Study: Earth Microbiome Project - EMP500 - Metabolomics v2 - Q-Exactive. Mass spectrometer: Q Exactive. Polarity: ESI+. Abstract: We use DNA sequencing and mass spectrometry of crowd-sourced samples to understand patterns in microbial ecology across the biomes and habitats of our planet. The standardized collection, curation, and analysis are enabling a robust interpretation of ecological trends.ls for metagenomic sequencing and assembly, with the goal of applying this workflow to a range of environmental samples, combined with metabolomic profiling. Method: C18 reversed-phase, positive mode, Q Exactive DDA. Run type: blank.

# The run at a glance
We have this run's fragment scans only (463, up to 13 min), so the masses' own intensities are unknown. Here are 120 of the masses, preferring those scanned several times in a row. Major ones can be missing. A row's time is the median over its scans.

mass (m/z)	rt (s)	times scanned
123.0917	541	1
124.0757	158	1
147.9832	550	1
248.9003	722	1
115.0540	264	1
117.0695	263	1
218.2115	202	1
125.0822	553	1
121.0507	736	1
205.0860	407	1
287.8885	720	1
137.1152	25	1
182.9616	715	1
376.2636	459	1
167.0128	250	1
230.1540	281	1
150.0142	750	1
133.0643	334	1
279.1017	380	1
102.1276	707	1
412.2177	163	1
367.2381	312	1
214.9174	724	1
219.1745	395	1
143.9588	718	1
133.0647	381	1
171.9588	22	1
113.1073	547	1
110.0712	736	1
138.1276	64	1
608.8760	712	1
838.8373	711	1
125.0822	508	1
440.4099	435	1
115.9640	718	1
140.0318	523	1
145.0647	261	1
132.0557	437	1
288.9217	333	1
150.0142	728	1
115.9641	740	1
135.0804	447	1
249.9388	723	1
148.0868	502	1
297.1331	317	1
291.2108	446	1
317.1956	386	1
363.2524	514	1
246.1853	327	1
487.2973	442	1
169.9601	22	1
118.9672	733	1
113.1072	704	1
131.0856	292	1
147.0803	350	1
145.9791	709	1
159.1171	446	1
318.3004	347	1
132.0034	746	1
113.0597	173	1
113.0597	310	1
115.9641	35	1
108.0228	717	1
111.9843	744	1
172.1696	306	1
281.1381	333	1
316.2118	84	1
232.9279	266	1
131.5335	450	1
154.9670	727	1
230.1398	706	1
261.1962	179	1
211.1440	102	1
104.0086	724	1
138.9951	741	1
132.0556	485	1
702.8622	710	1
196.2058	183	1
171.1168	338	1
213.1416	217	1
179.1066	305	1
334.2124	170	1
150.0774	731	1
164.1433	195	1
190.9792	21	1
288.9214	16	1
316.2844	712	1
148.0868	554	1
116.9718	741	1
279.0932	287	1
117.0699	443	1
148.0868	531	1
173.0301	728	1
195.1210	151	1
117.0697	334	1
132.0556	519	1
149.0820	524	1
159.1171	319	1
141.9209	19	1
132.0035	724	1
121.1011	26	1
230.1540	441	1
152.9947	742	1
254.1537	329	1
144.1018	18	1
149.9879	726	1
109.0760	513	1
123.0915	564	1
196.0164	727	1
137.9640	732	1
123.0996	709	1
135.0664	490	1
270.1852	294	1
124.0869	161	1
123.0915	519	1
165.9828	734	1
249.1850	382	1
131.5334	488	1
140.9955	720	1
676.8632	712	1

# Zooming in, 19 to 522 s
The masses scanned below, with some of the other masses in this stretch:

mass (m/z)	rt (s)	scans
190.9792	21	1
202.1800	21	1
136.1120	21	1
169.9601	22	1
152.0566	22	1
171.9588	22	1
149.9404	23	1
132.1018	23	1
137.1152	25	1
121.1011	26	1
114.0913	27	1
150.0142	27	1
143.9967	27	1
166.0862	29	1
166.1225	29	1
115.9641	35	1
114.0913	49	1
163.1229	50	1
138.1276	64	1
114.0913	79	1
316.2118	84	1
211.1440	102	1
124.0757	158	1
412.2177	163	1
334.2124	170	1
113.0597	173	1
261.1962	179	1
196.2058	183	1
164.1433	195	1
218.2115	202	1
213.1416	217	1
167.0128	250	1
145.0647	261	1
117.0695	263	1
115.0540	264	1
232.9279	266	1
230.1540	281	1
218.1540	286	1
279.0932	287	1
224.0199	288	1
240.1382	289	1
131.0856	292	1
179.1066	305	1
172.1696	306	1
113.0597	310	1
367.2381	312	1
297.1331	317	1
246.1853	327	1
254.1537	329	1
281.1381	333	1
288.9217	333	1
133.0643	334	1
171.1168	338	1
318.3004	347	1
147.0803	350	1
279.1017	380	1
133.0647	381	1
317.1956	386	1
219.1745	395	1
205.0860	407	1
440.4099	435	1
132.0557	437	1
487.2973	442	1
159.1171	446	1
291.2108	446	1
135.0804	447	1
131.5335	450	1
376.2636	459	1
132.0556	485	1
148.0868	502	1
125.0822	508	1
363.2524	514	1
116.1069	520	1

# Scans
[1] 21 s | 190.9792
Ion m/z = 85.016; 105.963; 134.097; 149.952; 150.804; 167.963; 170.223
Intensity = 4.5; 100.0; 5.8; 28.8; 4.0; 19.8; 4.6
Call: Likely inorganic or metal-containing ion.

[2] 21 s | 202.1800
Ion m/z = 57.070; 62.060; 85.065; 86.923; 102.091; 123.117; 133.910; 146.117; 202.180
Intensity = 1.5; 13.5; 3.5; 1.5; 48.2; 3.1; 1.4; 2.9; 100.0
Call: Likely 4-Hydroxy-1-(2-hydroxyethyl)-2,2,6,6-tetramethylpiperidine, CC1(C)CC(O)CC(C)(C)N1CCO (C11H23NO2, [M+H]+). Class: Piperidines.
Candidates for C11H23NO2 [M+H]+, with the chance of each: 4-Hydroxy-1-(2-hydroxyethyl)-2,2,6,6-tetramethylpiperidine, CC1(C)CC(O)CC(C)(C)N1CCO, p=0.78; 1-(2-hydroxyethyl)-2,2,5,6-tetramethylpiperidin-4-ol, CC1C(O)CC(C)(C)N(CCO)C1C, p=0.04; 1-(2-hydroxyethyl)-2,2,5,5-tetramethylpiperidin-4-ol, CC1(C)CN(CCO)C(C)(C)CC1O, p=0.04; none of these, p=0.14
Assigned peaks: 62.060 C2H8NO+; 85.065 C5H9O+; 102.091 C5H12NO+; 123.117 C9H15+; 146.117 C7H16NO2+; 202.180 C11H24NO2+ (precursor)

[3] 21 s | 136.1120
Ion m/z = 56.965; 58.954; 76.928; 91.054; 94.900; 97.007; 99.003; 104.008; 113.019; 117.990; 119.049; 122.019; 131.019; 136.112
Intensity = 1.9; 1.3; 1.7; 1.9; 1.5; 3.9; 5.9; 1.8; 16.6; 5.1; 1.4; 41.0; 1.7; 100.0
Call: Ion formula C9H14N+; adduct and structure open.

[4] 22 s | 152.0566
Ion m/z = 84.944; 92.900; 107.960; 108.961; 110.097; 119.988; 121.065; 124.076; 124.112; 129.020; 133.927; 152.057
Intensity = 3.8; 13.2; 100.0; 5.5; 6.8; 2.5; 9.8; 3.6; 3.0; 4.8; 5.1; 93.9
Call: Ion formula C5H6N5O+; adduct and structure open. A better scan would help confirm this.

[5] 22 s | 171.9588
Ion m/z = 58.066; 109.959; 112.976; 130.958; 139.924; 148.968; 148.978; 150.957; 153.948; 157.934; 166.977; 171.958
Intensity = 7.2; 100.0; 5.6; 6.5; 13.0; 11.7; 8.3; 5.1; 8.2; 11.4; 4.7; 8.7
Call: Likely inorganic or metal-containing ion.

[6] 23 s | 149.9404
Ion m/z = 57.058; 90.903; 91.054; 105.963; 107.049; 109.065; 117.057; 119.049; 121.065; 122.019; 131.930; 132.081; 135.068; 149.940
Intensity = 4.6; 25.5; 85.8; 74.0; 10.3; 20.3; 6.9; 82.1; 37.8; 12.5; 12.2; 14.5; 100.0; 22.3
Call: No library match. No formula scored well. Mass differences fit H2O to 131.930.

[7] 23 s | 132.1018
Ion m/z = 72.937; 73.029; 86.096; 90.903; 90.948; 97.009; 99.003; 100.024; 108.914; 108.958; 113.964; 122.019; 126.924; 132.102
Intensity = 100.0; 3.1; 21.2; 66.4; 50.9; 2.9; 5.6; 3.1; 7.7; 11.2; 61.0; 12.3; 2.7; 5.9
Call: Ion formula C6H14NO2+; adduct and structure open. Much of the strong signal is not assigned to this ion.

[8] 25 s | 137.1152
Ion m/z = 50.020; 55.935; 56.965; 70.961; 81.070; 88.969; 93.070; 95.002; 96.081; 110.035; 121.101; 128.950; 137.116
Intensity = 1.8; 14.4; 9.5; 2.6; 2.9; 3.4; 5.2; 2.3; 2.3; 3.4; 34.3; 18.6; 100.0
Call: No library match. No formula scored well.

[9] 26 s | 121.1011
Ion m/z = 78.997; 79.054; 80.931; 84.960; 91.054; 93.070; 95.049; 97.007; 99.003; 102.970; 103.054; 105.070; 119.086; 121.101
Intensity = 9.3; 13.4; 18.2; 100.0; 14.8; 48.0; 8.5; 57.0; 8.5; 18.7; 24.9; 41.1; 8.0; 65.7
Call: Tentative composition C9H13+.

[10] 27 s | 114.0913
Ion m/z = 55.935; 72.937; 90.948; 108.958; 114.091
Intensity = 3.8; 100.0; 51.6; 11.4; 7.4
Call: Tentative composition C6H12NO+. Much of the strong signal is not assigned to this ion.

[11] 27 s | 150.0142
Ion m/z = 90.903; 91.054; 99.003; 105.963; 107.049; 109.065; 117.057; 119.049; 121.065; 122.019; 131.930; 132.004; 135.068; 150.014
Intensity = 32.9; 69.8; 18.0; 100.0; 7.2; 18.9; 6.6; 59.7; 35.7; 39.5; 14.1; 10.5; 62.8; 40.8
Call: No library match. No formula scored well. Mass differences fit H2O to 132.004, CO to 122.019.

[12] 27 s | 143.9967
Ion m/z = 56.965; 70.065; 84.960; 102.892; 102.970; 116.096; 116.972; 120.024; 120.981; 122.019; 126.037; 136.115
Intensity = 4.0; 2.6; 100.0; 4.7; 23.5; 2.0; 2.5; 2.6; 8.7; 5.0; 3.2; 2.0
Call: Likely inorganic or metal-containing ion.

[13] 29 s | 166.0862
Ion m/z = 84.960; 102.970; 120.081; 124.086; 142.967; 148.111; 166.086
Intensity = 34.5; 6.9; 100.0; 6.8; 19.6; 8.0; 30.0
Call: C9H12NO2+; most likely C9H11NO2 as [M+H]+. No structure assigned. A better scan would help confirm this.
Assigned peaks: 120.081 C8H10N+; 166.086 C9H12NO2+ (precursor)

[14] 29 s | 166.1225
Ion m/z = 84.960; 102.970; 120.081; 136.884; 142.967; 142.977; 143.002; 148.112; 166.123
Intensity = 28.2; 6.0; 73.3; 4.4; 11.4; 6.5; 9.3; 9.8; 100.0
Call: Tentative composition C10H16NO+.
Assigned peaks: 120.081 C8H10N+; 148.112 C10H14N+; 166.123 C10H16NO+ (precursor)

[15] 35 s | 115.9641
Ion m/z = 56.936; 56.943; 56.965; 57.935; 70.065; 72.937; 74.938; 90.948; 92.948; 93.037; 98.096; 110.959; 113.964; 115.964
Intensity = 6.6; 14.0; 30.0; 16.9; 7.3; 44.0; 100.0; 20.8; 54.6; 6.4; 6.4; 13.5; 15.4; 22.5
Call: Likely inorganic or metal-containing ion.

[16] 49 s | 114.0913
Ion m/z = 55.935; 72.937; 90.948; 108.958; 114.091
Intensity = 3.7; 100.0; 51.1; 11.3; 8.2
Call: Tentative composition C6H12NO+. Much of the strong signal is not assigned to this ion.

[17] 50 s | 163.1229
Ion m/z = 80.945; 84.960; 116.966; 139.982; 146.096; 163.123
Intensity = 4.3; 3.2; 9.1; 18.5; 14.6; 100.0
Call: C10H15N2+; most likely C10H14N2 as [M+H]+. No structure assigned.

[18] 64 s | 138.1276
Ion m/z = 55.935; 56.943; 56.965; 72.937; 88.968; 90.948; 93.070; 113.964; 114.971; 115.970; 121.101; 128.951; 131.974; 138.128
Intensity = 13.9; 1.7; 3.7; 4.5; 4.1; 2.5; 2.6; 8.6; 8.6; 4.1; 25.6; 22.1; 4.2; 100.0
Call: Ion formula C9H16N+; adduct and structure open. A better scan would help confirm this.

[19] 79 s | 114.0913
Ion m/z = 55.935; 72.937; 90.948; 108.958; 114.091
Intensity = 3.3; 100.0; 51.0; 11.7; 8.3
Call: Tentative composition C6H12NO+. Much of the strong signal is not assigned to this ion.

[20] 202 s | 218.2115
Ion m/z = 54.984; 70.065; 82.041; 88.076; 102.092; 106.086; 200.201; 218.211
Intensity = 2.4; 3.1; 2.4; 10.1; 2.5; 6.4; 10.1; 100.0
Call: Ion formula C12H28NO2+; adduct and structure open.
Assigned peaks: 200.201 C12H26NO+; 218.211 C12H28NO2+ (precursor)

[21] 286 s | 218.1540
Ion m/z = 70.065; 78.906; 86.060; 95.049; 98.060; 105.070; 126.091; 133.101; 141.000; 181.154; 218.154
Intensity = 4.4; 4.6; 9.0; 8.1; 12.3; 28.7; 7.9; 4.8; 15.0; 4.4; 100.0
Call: C14H20NO+; most likely C14H19NO as [M+H]+. No structure assigned. Class: Benzene and substituted derivatives.
Candidates for C14H19NO [M+H]+, with the chance of each: 1-[3-(4-methylphenyl)propyl]pyrrolidin-2-one, Cc1ccc(CCCN2CCCC2=O)cc1, p=0.35; Cc1cccc(CCCN2CCCC2=O)c1 (in silico), p=0.03; none of these, p=0.62
Assigned peaks: 70.065 C4H8N+; 86.060 C4H8NO+; 95.049 C6H7O+; 98.060 C5H8NO+; 105.070 C8H9+; 126.091 C7H12NO+; 133.101 C10H13+; 218.154 C14H20NO+ (precursor)

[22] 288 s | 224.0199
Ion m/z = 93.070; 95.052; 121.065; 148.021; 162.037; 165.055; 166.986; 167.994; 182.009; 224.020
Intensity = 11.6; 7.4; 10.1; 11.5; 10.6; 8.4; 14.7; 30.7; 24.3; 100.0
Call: C10H10NOS2+; most likely C10H9NOS2 as [M+H]+. No structure assigned. Class: Benzothiazoles.
Candidates for C10H9NOS2 [M+H]+, with the chance of each: 1-(1,3-benzothiazol-2-ylsulfanyl)propan-2-one, CC(=O)CSc1nc2ccccc2s1, p=0.39; 3-(1,3-benzothiazol-2-ylsulfanyl)prop-2-en-1-ol, OCC=CSc1nc2ccccc2s1, p=0.04; none of these, p=0.57
Assigned peaks: 93.070 C7H9+; 121.065 C8H9O+; 148.021 C8H6NS+; 162.037 C9H8NS+; 166.986 C7H5NS2+•; 167.994 C7H6NS2+; 182.009 C8H8NS2+; 224.020 C10H10NOS2+ (precursor)

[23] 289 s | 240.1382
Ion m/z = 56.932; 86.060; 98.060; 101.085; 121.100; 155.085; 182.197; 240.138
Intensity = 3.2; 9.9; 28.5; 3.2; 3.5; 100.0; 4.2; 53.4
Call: C16H18NO+; most likely C16H17NO as [M+H]+. No structure assigned. Class: Naphthalenes.
Candidates for C16H17NO [M+H]+, with the chance of each: 1-(2-naphthalen-1-ylethyl)pyrrolidin-2-one, O=C1CCCN1CCc1cccc2ccccc12, p=0.20; 1-(2-naphthalen-2-ylethyl)pyrrolidin-2-one, O=C1CCCN1CCc1ccc2ccccc2c1, p=0.17; none of these, p=0.63
Assigned peaks: 86.060 C4H8NO+; 98.060 C5H8NO+; 155.085 C12H11+; 240.138 C16H18NO+ (precursor)

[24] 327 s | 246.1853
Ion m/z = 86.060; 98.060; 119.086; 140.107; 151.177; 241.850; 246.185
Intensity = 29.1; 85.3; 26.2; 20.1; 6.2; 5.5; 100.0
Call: Ion formula C16H24NO+; adduct and structure open.
Assigned peaks: 86.060 C4H8NO+; 98.060 C5H8NO+; 119.086 C9H11+; 140.107 C8H14NO+; 246.185 C16H24NO+ (precursor)

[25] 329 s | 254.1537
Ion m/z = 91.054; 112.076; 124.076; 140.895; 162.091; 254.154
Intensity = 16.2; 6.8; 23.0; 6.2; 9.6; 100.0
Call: Ion formula C17H20NO+; adduct and structure open.
Candidates for C17H20NO [M]+, with the chance of each: benzyl-dimethyl-phenacylazanium, C[N+](C)(CC(=O)c1ccccc1)Cc1ccccc1, p=0.12; none of these, p=0.88
Assigned peaks: 91.054 C7H7+; 112.076 C6H10NO+; 124.076 C7H10NO+; 162.091 C10H12NO+; 254.154 C17H20NO+ (precursor)

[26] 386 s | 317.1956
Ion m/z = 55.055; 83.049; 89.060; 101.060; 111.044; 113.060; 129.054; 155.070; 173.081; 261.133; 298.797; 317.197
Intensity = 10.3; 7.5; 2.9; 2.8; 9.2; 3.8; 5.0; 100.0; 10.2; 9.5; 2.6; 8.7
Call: Tentative composition C16H29O6+.
Candidates for C16H30O7 [M+H-H2O]+, with the chance of each: 6-[2-[2-(2-butoxyethoxy)ethoxy]ethoxy]-6-oxohexanoic acid, CCCCOCCOCCOCCOC(=O)CCCCC(=O)O, p=0.18; CCCCOCCOCCOC(=O)CCCCC(=O)OCCO (in silico), p=0.06; none of these, p=0.76
Assigned peaks: 55.055 C4H7+; 83.049 C5H7O+; 111.044 C6H7O2+; 129.054 C6H9O3+; 155.070 C8H11O3+; 173.081 C8H13O4+; 261.133 C12H21O6+; 317.197 C16H29O6+ (precursor)

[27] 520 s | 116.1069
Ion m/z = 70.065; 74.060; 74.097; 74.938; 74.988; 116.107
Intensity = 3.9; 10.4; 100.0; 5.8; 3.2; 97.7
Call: Ion formula C6H14NO+; adduct and structure open.
Assigned peaks: 74.060 C3H8NO+; 74.097 C4H12N+; 116.107 C6H14NO+ (precursor)

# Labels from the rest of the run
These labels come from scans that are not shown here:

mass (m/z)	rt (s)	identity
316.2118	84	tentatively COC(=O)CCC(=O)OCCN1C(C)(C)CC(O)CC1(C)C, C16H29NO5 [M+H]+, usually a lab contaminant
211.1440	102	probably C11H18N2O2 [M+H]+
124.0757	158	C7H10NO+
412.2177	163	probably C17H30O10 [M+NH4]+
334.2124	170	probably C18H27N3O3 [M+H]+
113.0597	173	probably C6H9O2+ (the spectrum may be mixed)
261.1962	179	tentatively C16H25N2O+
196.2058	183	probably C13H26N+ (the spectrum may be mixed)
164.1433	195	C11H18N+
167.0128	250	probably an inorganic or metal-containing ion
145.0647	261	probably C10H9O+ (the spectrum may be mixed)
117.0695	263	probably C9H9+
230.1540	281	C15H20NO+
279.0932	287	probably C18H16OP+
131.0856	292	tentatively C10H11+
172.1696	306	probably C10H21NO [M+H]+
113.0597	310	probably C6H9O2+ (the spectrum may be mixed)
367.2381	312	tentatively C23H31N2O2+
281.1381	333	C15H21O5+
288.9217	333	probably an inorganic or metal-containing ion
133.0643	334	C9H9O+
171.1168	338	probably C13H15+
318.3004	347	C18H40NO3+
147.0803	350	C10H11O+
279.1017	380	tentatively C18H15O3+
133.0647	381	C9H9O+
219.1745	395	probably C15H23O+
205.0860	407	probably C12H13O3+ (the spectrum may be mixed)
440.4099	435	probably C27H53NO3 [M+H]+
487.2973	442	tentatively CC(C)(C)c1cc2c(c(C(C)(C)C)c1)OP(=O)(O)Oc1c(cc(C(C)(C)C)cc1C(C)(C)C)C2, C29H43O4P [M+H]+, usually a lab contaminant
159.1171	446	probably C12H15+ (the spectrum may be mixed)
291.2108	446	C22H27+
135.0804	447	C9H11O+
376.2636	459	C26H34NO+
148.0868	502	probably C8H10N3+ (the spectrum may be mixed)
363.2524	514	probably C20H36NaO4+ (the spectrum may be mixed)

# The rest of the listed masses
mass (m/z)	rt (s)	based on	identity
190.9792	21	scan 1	probably an inorganic or metal-containing ion
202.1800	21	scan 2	likely 4-Hydroxy-1-(2-hydroxyethyl)-2,2,6,6-tetramethylpiperidine, C11H23NO2 [M+H]+, usually a lab contaminant
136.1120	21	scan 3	probably C9H14N+
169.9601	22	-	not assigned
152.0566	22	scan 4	probably C5H6N5O+
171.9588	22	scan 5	probably an inorganic or metal-containing ion
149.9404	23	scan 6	not assigned
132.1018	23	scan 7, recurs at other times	probably C6H14NO2+ (the spectrum may be mixed) (perhaps background, or a peak's tail)
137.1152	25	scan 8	not assigned
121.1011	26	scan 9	tentatively C9H13+
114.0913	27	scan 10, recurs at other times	tentatively C6H12NO+ (the spectrum may be mixed) (perhaps background, or a peak's tail)
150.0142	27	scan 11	not assigned
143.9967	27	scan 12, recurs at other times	probably an inorganic or metal-containing ion (perhaps background, or a peak's tail)
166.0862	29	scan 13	probably C9H11NO2 [M+H]+
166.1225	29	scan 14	tentatively C10H16NO+
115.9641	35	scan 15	probably an inorganic or metal-containing ion
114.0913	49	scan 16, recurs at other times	tentatively C6H12NO+ (the spectrum may be mixed) (perhaps background, or a peak's tail)
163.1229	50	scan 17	probably C10H14N2 [M+H]+
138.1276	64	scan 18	probably C9H16N+
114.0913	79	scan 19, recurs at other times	tentatively C6H12NO+ (the spectrum may be mixed) (perhaps background, or a peak's tail)
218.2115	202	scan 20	C12H28NO2+
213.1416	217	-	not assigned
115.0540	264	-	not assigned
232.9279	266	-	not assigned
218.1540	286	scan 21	probably C14H19NO [M+H]+
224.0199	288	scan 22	probably C10H9NOS2 [M+H]+
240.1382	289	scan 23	probably C16H17NO [M+H]+
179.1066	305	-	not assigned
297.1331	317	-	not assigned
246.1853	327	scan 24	C16H24NO+
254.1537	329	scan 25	C17H20NO+
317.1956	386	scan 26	tentatively C16H29O6+
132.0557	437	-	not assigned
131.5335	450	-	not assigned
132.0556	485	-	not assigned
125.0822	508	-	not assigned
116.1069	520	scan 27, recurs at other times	C6H14NO+ (perhaps background, or a peak's tail)